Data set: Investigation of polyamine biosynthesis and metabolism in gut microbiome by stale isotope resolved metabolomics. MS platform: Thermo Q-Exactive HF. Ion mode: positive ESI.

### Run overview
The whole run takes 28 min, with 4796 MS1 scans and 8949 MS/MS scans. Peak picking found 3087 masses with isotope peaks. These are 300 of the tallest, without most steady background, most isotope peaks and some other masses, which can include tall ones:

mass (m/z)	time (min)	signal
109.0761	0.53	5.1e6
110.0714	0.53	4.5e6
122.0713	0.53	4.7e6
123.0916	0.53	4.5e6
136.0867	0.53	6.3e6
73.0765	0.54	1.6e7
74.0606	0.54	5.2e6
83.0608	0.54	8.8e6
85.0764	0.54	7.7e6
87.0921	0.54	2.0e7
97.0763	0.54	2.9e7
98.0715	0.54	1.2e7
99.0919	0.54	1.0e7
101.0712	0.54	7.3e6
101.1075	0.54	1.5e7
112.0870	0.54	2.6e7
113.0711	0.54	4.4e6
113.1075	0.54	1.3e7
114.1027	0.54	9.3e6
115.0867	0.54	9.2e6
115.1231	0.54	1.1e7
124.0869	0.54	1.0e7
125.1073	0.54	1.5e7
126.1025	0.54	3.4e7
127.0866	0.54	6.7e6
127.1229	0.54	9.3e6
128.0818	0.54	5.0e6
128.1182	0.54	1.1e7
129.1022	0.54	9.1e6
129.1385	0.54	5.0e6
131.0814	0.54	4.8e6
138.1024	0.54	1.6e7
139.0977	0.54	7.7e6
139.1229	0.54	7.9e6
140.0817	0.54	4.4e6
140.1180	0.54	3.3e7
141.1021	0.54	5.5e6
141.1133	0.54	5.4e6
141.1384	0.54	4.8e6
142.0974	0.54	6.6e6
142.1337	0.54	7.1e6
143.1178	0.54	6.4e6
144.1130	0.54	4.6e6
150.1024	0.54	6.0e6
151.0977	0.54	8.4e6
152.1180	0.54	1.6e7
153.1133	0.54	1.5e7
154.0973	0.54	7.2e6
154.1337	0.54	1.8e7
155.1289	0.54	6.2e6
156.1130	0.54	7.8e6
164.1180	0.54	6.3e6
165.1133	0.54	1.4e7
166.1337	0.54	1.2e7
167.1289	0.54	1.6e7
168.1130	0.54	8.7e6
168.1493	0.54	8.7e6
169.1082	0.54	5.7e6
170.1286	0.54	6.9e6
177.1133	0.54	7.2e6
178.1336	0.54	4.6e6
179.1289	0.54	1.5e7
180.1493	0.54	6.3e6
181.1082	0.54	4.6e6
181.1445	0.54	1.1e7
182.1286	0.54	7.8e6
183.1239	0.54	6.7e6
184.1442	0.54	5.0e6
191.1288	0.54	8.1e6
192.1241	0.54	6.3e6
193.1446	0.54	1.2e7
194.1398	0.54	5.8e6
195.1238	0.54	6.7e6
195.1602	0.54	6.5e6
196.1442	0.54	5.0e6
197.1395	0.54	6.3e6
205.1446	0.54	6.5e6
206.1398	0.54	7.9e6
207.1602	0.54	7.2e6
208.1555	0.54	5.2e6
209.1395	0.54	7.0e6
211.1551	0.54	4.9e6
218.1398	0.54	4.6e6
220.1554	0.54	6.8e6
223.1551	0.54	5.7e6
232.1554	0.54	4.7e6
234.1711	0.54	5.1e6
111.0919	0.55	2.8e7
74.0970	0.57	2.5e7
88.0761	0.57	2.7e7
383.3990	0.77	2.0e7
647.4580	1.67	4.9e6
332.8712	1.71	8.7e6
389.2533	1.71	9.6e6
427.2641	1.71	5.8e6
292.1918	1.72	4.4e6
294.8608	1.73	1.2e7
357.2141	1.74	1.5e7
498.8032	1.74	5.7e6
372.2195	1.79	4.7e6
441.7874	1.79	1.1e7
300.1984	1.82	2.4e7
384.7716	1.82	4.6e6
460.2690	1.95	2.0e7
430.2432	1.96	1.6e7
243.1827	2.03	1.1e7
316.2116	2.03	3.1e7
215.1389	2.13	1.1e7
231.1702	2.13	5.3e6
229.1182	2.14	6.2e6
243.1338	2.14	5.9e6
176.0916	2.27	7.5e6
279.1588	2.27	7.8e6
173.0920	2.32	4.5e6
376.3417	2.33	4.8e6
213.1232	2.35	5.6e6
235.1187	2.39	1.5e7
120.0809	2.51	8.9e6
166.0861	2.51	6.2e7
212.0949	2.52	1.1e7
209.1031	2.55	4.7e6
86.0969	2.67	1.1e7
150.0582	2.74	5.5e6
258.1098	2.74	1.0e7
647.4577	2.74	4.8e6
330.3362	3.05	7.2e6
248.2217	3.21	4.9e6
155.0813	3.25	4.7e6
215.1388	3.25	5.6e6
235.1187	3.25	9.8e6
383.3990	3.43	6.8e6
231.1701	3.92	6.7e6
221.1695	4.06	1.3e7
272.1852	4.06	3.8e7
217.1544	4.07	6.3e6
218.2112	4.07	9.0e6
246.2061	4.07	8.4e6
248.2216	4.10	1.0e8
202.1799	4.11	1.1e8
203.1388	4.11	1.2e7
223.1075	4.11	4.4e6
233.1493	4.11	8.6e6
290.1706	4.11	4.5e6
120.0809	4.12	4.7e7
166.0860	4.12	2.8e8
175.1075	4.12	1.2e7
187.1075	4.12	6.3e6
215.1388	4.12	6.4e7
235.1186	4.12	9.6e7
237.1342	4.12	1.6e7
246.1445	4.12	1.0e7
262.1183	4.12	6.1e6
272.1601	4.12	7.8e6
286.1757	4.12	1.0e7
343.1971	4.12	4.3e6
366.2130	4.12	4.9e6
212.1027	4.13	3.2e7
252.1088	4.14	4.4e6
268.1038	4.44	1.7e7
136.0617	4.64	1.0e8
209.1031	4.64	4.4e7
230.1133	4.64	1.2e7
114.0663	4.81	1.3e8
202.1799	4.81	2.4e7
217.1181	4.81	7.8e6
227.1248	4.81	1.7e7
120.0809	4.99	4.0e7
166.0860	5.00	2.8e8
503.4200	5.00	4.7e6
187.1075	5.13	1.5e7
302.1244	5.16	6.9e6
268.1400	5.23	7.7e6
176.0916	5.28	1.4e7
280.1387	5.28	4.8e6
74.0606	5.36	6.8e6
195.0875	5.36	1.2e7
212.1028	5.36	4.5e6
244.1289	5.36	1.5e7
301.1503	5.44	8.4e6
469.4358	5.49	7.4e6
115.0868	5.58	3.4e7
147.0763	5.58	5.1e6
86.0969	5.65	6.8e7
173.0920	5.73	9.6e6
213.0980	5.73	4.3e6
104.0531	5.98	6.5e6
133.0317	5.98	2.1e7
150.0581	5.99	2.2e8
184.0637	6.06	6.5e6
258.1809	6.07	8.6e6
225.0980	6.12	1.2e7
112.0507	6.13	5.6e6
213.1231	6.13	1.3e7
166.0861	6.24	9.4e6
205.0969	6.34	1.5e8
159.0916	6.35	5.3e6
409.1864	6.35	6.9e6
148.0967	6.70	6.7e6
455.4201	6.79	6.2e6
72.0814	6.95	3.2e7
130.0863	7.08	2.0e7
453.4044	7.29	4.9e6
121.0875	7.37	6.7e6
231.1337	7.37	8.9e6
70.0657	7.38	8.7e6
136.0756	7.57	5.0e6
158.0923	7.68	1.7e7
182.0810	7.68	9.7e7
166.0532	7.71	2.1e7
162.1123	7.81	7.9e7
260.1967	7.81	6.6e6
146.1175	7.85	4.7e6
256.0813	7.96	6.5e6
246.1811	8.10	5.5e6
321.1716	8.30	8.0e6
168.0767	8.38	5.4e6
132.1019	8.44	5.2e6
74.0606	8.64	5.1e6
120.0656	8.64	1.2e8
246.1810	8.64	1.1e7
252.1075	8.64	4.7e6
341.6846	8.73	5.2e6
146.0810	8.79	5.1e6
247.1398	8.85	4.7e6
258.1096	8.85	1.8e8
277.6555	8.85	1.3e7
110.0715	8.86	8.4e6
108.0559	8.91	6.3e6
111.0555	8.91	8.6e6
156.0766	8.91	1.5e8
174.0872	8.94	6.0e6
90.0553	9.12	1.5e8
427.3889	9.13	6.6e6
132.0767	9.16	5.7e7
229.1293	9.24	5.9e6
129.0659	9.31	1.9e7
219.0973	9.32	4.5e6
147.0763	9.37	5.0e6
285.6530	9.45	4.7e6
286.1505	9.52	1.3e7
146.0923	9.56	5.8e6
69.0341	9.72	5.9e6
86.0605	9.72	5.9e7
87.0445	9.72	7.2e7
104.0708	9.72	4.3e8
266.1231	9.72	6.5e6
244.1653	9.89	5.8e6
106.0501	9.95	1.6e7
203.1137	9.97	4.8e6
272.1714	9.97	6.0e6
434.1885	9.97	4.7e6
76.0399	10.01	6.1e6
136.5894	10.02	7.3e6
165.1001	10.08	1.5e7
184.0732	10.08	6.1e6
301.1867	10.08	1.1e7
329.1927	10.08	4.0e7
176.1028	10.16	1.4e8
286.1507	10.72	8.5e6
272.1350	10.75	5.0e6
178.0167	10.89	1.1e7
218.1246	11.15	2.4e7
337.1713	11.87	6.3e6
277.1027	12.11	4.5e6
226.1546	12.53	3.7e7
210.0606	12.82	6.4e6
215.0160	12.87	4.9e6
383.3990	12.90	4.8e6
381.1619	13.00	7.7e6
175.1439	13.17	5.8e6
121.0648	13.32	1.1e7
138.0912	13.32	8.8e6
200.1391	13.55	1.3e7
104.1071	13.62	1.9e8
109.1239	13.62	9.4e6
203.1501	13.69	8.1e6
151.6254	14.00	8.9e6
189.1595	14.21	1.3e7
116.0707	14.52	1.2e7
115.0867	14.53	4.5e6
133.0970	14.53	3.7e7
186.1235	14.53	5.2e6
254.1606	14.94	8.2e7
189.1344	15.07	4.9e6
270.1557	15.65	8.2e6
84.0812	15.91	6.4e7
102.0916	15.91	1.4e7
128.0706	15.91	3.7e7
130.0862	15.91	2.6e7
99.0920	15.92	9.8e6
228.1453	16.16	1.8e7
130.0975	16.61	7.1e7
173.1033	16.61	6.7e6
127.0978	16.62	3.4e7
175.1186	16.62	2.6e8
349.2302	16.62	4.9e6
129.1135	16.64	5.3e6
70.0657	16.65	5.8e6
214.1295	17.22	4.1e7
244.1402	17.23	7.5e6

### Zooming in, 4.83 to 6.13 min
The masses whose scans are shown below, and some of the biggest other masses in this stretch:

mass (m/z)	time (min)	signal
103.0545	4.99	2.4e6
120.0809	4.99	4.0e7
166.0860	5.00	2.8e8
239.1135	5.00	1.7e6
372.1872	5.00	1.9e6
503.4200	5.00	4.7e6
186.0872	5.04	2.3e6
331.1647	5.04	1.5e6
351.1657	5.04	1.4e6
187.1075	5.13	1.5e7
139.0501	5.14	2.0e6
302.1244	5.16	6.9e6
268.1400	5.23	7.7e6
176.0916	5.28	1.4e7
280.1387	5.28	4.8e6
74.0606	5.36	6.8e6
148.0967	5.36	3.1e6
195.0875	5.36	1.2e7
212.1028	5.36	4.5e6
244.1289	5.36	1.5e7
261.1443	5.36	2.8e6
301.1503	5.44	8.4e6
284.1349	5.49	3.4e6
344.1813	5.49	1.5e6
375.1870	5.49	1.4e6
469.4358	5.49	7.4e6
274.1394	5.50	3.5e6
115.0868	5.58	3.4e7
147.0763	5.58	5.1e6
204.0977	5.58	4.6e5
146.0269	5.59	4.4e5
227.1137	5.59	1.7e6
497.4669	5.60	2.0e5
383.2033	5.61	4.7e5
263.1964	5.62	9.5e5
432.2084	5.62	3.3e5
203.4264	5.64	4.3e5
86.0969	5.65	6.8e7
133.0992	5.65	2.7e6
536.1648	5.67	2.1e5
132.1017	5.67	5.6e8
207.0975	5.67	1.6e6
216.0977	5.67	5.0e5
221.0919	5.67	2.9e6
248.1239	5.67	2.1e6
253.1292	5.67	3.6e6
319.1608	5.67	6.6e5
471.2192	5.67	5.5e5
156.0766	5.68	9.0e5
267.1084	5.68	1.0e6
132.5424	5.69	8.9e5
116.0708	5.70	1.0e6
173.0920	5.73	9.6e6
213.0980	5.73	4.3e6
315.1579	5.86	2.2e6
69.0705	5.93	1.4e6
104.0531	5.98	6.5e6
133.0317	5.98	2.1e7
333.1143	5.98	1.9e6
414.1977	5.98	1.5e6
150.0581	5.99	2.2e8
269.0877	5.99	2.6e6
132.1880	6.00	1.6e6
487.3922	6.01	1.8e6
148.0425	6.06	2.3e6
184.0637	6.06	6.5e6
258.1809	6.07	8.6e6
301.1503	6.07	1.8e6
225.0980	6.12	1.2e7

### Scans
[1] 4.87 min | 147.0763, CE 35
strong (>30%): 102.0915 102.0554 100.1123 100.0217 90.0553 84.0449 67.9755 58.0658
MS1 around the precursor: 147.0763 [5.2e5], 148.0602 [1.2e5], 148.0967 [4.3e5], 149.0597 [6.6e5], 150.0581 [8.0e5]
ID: Ion C5H11N2O3+, likely [M+H]+ of C5H10N2O3; structure open. (p = 0.87). Class: Carboxylic acids and derivatives.
Structure candidates for C5H10N2O3 [M+H]+, most likely first:
  Glycyl-Alanine, CC(NC(=O)CN)C(=O)O: 0.16
  glycylsarcosine, CN(CC(=O)O)C(=O)CN: 0.06
  not listed: 0.78
Fragment ions:
  102.0554 C4H8NO2+
  90.0553 C3H8NO2+
  84.0449 C4H6NO+
  58.0658 C3H8N+

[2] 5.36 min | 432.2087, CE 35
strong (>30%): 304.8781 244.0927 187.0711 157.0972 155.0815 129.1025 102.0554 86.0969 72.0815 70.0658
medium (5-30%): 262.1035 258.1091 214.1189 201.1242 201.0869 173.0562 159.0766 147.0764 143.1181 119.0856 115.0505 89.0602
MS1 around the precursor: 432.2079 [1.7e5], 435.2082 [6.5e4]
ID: Best ion formula, uncertain: C17H30N5O8+. Another ion of the same compound would help confirm this. (p = 0.87).
Fragment ions:
  262.1035 C9H16N3O6+
  258.1091 C10H16N3O5+
  244.0927 C9H14N3O5+
  214.1189 C9H16N3O3+
  201.1242 C9H17N2O3+
  201.0869 C8H13N2O4+
  187.0711 C7H11N2O4+
  173.0562 C6H9N2O4+
  159.0766 C6H11N2O3+
  157.0972 C7H13N2O2+
  155.0815 C7H11N2O2+
  147.0764 C5H11N2O3+
  143.1181 C7H15N2O+
  129.1025 C6H13N2O+
  119.0856 C9H11+
  115.0505 C4H7N2O2+
  102.0554 C4H8NO2+
  89.0602 C4H9O2+
  86.0969 C5H12N+
  72.0815 C4H10N+
  70.0658 C4H8N+

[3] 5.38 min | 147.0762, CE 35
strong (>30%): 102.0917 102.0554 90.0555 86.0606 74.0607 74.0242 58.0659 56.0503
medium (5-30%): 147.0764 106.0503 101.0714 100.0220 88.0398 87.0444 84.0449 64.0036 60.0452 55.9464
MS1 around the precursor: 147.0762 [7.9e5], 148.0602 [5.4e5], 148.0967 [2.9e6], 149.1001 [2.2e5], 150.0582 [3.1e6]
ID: The ion is C5H11N2O3+. (p = 1.00). Class: Carboxylic acids and derivatives. May be an in-source fragment.
Fragment ions:
  147.0764 C5H11N2O3+ (precursor)
  106.0503 C3H8NO3+
  102.0554 C4H8NO2+
  101.0714 C4H9N2O+
  90.0555 C3H8NO2+
  88.0398 C3H6NO2+
  87.0444 C4H7O2+
  86.0606 C4H8NO+
  84.0449 C4H6NO+
  74.0607 C3H8NO+
  74.0242 C2H4NO2+
  60.0452 C2H6NO+
  58.0659 C3H8N+
  56.0503 C3H6N+

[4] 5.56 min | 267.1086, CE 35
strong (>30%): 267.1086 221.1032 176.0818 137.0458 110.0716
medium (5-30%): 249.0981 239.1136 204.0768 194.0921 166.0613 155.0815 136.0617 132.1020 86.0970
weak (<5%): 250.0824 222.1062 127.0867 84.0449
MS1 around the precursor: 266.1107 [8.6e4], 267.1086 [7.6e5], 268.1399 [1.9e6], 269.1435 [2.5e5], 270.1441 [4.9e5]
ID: The ion is C11H15N4O4+. (p = 1.00). Class: Carboxylic acids and derivatives.
Structure candidates for C11H14N4O4 [M+H]+, most likely first:
  O=C1CCC(C(=O)NC(Cc2cnc[nH]2)C(=O)O)N1: 0.14
  O=C(O)CCC1NC(=O)C(Cc2cnc[nH]2)NC1=O (in silico): 0.06
  not listed: 0.80
Fragment ions:
  267.1086 C11H15N4O4+ (precursor)
  250.0824 C11H12N3O4+
  249.0981 C11H13N4O3+
  239.1136 C10H15N4O3+
  221.1032 C10H13N4O2+
  204.0768 C10H10N3O2+
  194.0921 C9H12N3O2+
  176.0818 C9H10N3O+
  166.0613 C7H8N3O2+
  155.0815 C7H11N2O2+
  137.0458 C5H5N4O+
  136.0617 C4H10NO4+
  110.0716 C5H8N3+
  86.0970 C5H12N+
  84.0449 C4H6NO+

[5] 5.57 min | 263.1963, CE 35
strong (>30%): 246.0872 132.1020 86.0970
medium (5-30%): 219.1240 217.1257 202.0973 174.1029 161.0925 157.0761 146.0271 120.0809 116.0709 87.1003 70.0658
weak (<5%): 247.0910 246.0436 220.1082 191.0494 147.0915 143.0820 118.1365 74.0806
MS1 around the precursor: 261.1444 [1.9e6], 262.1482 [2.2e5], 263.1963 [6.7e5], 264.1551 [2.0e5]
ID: The ion is C12H27N2O4+. (p = 1.00). Class: Carboxylic acids and derivatives.
Fragment ions:
  161.0925 C6H13N2O3+
  143.0820 C6H11N2O2+
  132.1020 C6H14NO2+
  120.0809 C8H10N+
  116.0709 C5H10NO2+
  86.0970 C5H12N+
  70.0658 C4H8N+

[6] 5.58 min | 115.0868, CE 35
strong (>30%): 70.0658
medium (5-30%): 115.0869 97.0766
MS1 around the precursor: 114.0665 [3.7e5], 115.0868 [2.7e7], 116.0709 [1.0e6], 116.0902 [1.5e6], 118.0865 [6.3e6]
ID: The ion is C5H11N2O+. (p = 1.00). Class: Carboxylic acids and derivatives. May be an in-source fragment.
Fragment ions:
  115.0869 C5H11N2O+ (precursor)
  97.0766 C5H9N2+
  70.0658 C4H8N+

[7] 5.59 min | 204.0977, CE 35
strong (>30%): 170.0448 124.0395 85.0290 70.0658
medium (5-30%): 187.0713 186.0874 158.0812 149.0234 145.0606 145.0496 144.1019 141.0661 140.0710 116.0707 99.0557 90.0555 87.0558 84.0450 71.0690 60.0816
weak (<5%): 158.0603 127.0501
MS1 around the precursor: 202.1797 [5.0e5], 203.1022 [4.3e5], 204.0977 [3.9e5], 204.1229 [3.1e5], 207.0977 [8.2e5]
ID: Tentatively Asn-Ala, CC(NC(=O)C(N)CC(N)=O)C(=O)O or a related isomer (C7H13N3O4, [M+H]+). (p = 0.50).
Structure candidates for C7H13N3O4 [M+H]+, most likely first:
  Asn-Ala, CC(NC(=O)C(N)CC(N)=O)C(=O)O: 0.36
  not listed: 0.64
Fragment ions:
  187.0713 C7H11N2O4+
  186.0874 C7H12N3O3+
  145.0606 C5H9N2O3+
  145.0496 C6H9O4+
  141.0661 C6H9N2O2+
  127.0501 C5H7N2O2+
  124.0395 C6H6NO2+
  116.0707 C5H10NO2+
  99.0557 C4H7N2O+
  90.0555 C3H8NO2+
  87.0558 C3H7N2O+
  85.0290 C4H5O2+
  84.0450 C4H6NO+
  70.0658 C4H8N+
  60.0816 C3H10N+

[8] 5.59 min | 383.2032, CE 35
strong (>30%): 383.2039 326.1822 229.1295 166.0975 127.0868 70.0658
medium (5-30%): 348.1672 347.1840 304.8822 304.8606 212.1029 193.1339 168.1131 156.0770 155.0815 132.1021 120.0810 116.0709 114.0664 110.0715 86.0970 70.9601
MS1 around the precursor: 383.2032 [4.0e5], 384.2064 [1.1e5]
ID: Best ion formula, uncertain: C16H27N6O5+. (p = 0.63).
Fragment ions:
  383.2039 C16H27N6O5+ (precursor)
  348.1672 C16H22N5O4+
  347.1840 C16H23N6O3+
  326.1822 C14H24N5O4+
  229.1295 C9H17N4O3+
  212.1029 C9H14N3O3+
  193.1339 C11H17N2O+
  168.1131 C8H14N3O+
  166.0975 C8H12N3O+
  156.0770 C6H10N3O2+
  155.0815 C7H11N2O2+
  132.1021 C6H14NO2+
  127.0868 C6H11N2O+
  120.0810 C8H10N+
  116.0709 C5H10NO2+
  114.0664 C4H8N3O+
  110.0715 C5H8N3+
  86.0970 C5H12N+
  70.0658 C4H8N+

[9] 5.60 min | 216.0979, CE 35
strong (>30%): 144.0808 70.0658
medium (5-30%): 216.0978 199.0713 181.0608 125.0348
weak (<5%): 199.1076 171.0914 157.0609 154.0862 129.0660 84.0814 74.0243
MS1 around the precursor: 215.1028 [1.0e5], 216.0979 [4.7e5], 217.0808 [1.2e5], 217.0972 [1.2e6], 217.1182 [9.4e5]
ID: Best ion formula, uncertain: C8H14N3O4+. Some main peaks are unassigned, so the spectrum may be mixed.

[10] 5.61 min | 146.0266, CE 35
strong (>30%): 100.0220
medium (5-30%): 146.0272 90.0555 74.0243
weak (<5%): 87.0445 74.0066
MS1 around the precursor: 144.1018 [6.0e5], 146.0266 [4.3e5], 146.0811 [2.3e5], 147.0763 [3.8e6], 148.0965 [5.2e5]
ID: Best ion formula, uncertain: C5H8NO2S+. (p = 0.58).
Fragment ions:
  146.0272 C5H8NO2S+ (precursor)
  100.0220 C4H6NS+
  74.0243 C2H4NO2+

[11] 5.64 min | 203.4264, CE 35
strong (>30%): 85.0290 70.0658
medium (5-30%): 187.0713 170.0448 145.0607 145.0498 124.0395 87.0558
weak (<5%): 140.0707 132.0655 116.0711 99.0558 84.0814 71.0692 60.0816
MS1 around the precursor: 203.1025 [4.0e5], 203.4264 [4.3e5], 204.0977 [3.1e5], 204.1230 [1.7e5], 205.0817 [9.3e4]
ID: Not annotated. The spectrum may be mixed.

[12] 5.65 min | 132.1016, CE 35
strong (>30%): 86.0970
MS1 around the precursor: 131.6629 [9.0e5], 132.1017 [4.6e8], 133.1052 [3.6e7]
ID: Ion C6H14NO2+, likely [M+H]+ of C6H13NO2; structure open. (p = 0.80). Class: Carboxylic acids and derivatives.
Structure candidates for C6H13NO2 [M+H]+, most likely first:
  Leucine, CC(C)CC(N)C(=O)O: 0.30
  not listed: 0.70
Fragment ions:
  86.0970 C5H12N+

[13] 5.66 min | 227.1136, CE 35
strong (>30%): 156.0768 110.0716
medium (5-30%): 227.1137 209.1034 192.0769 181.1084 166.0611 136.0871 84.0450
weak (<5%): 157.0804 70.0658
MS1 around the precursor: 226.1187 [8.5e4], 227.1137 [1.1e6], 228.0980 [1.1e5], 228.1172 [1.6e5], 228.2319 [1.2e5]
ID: Tentatively Alanylhistidine, CC(N)C(=O)NC(Cc1cnc[nH]1)C(=O)O or a related isomer (C9H14N4O3, [M+H]+). (p = 0.66). Class: Carboxylic acids and derivatives.
Fragment ions:
  227.1137 C9H15N4O3+ (precursor)
  209.1034 C9H13N4O2+
  192.0769 C9H10N3O2+
  181.1084 C8H13N4O+
  166.0611 C7H8N3O2+
  156.0768 C6H10N3O2+
  136.0871 C7H10N3+
  110.0716 C5H8N3+
  84.0450 C4H6NO+
  70.0658 C4H8N+

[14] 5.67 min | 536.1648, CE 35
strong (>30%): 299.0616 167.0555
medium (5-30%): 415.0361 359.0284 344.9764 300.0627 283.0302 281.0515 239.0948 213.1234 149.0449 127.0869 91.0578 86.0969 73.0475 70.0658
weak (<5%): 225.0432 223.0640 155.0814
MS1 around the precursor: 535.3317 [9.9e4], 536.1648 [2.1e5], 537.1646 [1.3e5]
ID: Low-mass fragments fit 149.0449 C5H9O5+, 127.0869 C6H11N2O+, 86.0969 C5H12N+, 70.0658 C4H8N+.

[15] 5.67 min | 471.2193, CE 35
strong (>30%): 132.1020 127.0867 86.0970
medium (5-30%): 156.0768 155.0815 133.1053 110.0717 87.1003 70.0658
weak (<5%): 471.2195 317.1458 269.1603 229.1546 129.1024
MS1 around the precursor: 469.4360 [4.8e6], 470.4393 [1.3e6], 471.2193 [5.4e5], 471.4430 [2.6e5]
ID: Formula candidates: C19H31N6O8+, score 0.28. Low-mass fragments fit 156.0768 C6H10N3O2+, 155.0815 C7H11N2O2+, 132.1020 C6H14NO2+, 127.0867 C6H11N2O+, 110.0717 C5H8N3+, 86.0970 C5H12N+, 70.0658 C4H8N+. The spectrum may be mixed.

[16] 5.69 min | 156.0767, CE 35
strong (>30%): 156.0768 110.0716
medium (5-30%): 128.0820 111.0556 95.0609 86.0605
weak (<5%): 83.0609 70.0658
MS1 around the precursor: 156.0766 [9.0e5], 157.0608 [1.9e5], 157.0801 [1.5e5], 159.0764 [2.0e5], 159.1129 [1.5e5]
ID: The ion is C6H10N3O2+. May be an in-source fragment. (p = 1.00).
Fragment ions:
  156.0768 C6H10N3O2+ (precursor)
  128.0820 C5H10N3O+
  111.0556 C5H7N2O+
  110.0716 C5H8N3+
  95.0609 C5H7N2+
  86.0605 C4H8NO+
  83.0609 C4H7N2+

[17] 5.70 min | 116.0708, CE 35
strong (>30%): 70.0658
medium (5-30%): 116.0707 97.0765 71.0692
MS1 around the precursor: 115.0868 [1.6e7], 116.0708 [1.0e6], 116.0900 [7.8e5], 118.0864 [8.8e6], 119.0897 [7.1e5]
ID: [M+H]+ of C5H9NO2; probably Proline, O=C(O)C1CCCN1 or a near isomer. (p = 0.85). Class: Carboxylic acids and derivatives.
Structure candidates for C5H9NO2 [M+H]+, most likely first:
  Proline, O=C(O)C1CCCN1: 0.31
  not listed: 0.69
Fragment ions:
  116.0707 C5H10NO2+ (precursor)
  70.0658 C4H8N+

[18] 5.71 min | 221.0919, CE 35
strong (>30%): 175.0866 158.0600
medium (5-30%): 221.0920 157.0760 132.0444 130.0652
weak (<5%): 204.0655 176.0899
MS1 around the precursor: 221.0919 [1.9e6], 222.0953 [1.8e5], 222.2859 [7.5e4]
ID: Tentatively Oxindolylalanine, NC(CC1C(=O)Nc2ccccc21)C(=O)O (C11H12N2O3, [M+H]+). (p = 0.64). Class: Indoles and derivatives.
Structure candidates for C11H12N2O3 [M+H]+, most likely first:
  Oxindolylalanine, NC(CC1C(=O)Nc2ccccc21)C(=O)O: 0.64
  O=C(O)C1CC2c3ccccc3NOC2N1: 0.04
  2-(3-amino-2-oxo-3,4-dihydro-1H-quinolin-4-yl)acetic acid, NC1C(=O)Nc2ccccc2C1CC(=O)O: 0.04
  O=C(O)C1CC2(O)c3ccccc3NC2N1: 0.03
  not listed: 0.25
Fragment ions:
  221.0920 C11H13N2O3+ (precursor)
  175.0866 C10H11N2O+
  158.0600 C10H8NO+
  157.0760 C10H9N2+
  132.0444 C8H6NO+
  130.0652 C9H8N+

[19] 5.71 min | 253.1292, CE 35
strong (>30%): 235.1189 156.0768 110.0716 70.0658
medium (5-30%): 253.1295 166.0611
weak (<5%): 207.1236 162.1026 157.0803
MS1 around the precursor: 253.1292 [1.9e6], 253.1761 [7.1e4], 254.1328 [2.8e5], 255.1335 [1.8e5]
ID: [M+H]+ of C11H16N4O3; probably Pro-His, O=C(O)C(Cc1cnc[nH]1)NC(=O)C1CCCN1 or a near isomer. (p = 0.76). Class: Carboxylic acids and derivatives.
Fragment ions:
  253.1295 C11H17N4O3+ (precursor)
  235.1189 C11H15N4O2+
  207.1236 C10H15N4O+
  166.0611 C7H8N3O2+
  156.0768 C6H10N3O2+
  110.0716 C5H8N3+
  70.0658 C4H8N+

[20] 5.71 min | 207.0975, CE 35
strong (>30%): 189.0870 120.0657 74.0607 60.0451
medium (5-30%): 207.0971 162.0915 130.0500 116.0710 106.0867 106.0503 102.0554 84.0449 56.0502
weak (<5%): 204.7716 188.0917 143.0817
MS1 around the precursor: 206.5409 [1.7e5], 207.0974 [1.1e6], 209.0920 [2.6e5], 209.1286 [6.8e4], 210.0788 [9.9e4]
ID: Tentatively Serinylthreonine, CC(O)C(NC(=O)C(N)CO)C(=O)O or a related isomer (C7H14N2O5, [M+H]+). (p = 0.70). Class: Carboxylic acids and derivatives.
Fragment ions:
  207.0971 C7H15N2O5+ (precursor)
  189.0870 C7H13N2O4+
  143.0817 C6H11N2O2+
  130.0500 C5H8NO3+
  120.0657 C4H10NO3+
  116.0710 C5H10NO2+
  106.0867 C4H12NO2+
  106.0503 C3H8NO3+
  102.0554 C4H8NO2+
  84.0449 C4H6NO+
  74.0607 C3H8NO+
  60.0451 C2H6NO+
  56.0502 C3H6N+

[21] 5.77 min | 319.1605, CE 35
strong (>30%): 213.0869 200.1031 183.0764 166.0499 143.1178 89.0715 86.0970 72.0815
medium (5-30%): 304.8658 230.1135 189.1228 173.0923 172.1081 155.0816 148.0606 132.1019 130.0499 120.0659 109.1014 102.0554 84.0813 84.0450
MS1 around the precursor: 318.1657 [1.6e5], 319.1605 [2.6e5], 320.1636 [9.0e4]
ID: Low-mass fragments fit 173.0923 C7H13N2O3+, 172.1081 C7H14N3O2+, 155.0816 C7H11N2O2+, 132.1019 C6H14NO2+, 130.0499 C5H8NO3+, 120.0659 C4H10NO3+, 109.1014 C8H13+, 102.0554 C4H8NO2+, 89.0715 C3H9N2O+, 86.0970 C5H12N+, 84.0813 C5H10N+, 84.0450 C4H6NO+, 72.0815 C4H10N+.

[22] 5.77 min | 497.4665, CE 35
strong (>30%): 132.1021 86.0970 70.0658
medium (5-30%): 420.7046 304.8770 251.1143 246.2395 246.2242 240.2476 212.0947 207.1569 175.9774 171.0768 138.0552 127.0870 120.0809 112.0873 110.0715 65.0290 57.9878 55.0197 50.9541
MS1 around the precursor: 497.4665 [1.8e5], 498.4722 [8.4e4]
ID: Formula candidates: C30H61N2O3+, score 0.75. Top candidate: [M+H]+ of C30H60N2O3. Under C30H61N2O3+: fragments: 138.0552 C7H8NO2+, 132.1021 C6H14NO2+, 127.0870 C6H11N2O+, 120.0809 C8H10N+, 86.0970 C5H12N+, 70.0658 C4H8N+.

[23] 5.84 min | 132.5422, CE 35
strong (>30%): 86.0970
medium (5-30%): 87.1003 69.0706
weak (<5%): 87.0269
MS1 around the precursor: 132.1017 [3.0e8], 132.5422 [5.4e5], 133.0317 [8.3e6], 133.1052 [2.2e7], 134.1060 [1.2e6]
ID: No annotation. The spectrum may be mixed.

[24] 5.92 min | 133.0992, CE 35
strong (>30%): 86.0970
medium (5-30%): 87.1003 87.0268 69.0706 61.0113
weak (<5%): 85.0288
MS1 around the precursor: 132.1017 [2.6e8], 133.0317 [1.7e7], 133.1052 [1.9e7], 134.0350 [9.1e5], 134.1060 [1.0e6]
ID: Low-mass fragments fit 86.0970 C5H12N+, 69.0706 C5H9+. The spectrum may be mixed.

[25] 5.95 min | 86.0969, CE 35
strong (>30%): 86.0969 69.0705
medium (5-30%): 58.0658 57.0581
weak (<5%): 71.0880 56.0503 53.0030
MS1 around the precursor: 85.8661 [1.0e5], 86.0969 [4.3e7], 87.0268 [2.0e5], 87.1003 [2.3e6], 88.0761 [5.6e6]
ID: This mass peaks at the same time as that of scan 12, whose fragments include this mass, so it may be a piece formed before the scan. From this scan alone: Mass differences fit NH3 to 69.0705. Low-mass fragments fit 69.0705 C5H9+, 58.0658 C3H8N+.

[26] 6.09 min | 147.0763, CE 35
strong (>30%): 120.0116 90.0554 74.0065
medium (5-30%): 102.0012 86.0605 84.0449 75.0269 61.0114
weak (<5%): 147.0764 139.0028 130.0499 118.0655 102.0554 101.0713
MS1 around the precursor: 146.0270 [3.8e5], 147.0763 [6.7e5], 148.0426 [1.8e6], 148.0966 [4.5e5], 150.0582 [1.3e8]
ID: The ion is C5H11N2O3+. This scan alone may not settle the call. Some main peaks are unassigned, so the spectrum may be mixed.

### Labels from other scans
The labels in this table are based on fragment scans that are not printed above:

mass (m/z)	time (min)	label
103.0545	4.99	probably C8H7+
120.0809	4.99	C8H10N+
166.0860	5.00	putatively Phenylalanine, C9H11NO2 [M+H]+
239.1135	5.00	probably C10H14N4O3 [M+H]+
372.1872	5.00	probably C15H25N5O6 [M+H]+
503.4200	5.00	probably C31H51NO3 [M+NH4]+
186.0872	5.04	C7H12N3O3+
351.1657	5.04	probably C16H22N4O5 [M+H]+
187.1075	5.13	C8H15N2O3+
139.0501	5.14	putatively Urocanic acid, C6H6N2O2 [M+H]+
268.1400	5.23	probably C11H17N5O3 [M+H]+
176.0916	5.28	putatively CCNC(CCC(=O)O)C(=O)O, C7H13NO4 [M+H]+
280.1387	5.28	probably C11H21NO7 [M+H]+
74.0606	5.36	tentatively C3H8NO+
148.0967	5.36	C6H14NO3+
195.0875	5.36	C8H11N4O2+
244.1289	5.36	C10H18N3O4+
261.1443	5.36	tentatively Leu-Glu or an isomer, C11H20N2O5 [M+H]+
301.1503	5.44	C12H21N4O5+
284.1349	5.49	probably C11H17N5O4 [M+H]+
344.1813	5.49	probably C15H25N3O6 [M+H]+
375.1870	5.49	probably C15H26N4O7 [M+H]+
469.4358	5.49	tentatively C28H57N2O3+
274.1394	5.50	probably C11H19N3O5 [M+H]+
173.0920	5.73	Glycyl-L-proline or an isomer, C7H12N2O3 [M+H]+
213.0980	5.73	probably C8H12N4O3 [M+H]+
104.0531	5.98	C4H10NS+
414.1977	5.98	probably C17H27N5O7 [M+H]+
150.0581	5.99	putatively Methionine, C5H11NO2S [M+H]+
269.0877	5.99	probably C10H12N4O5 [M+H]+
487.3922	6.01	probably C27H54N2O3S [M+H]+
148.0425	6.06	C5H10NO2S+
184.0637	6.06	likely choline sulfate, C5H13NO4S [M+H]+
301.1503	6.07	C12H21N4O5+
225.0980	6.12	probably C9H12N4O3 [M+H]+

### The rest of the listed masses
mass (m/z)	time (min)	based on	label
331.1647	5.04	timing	probably [2M+H]+ of the molecule that gives 166.0860 (putatively Phenylalanine)
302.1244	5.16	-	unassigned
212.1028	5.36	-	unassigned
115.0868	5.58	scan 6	C5H11N2O+
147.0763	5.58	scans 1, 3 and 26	probably C5H10N2O3 [M+H]+
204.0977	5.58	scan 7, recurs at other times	tentatively Asn-Ala or an isomer, C7H13N3O4 [M+H]+ (perhaps background, or a peak's tail)
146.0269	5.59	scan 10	tentatively C5H8NO2S+
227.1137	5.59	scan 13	tentatively Alanylhistidine or an isomer, C9H14N4O3 [M+H]+
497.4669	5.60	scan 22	unassigned
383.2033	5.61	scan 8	tentatively C16H27N6O5+
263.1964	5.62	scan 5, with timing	probably [2M+H]+ of the molecule that gives 132.1017 (C6H13NO2)
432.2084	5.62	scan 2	tentatively C17H30N5O8+
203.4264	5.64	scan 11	unassigned
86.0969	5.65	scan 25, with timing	probably an in-source fragment of the molecule that gives 132.1017 (C6H13NO2)
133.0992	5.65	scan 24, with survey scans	probably an isotope peak of 132.1017
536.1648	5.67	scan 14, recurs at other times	unassigned (perhaps background, or a peak's tail)
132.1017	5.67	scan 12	probably C6H13NO2 [M+H]+
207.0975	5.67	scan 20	tentatively Serinylthreonine or an isomer, C7H14N2O5 [M+H]+
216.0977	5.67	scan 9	tentatively C8H14N3O4+ (the spectrum may be mixed)
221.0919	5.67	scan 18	tentatively Oxindolylalanine, C11H12N2O3 [M+H]+
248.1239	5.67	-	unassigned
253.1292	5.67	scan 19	likely Pro-His or an isomer, C11H16N4O3 [M+H]+
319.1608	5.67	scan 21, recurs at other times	unassigned (perhaps background, or a peak's tail)
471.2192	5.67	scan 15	unassigned
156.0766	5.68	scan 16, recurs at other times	C6H10N3O2+ (perhaps background, or a peak's tail)
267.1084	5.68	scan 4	C11H15N4O4+
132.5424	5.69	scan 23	unassigned
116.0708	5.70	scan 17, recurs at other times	likely Proline or an isomer, C5H9NO2 [M+H]+ (perhaps background, or a peak's tail)
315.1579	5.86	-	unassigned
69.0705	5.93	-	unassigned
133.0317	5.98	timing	probably [M+H-NH3]+ of the molecule that gives 150.0581 (putatively Methionine)
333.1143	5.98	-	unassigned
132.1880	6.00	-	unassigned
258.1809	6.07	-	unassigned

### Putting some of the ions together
- At 5.00 min, 2 masses probably come from one molecule, putatively Phenylalanine (C9H11NO2): 166.0860 [M+H]+ and 331.1647 [2M+H]+.
- At 5.67 min, 3 masses probably come from one molecule, C6H13NO2: 132.1017 [M+H]+, 263.1964 [2M+H]+ and 86.0969 fragment.
- At 5.99 min, 2 masses probably come from one molecule, putatively Methionine (C5H11NO2S): 150.0581 [M+H]+ and 133.0317 [M+H-NH3]+.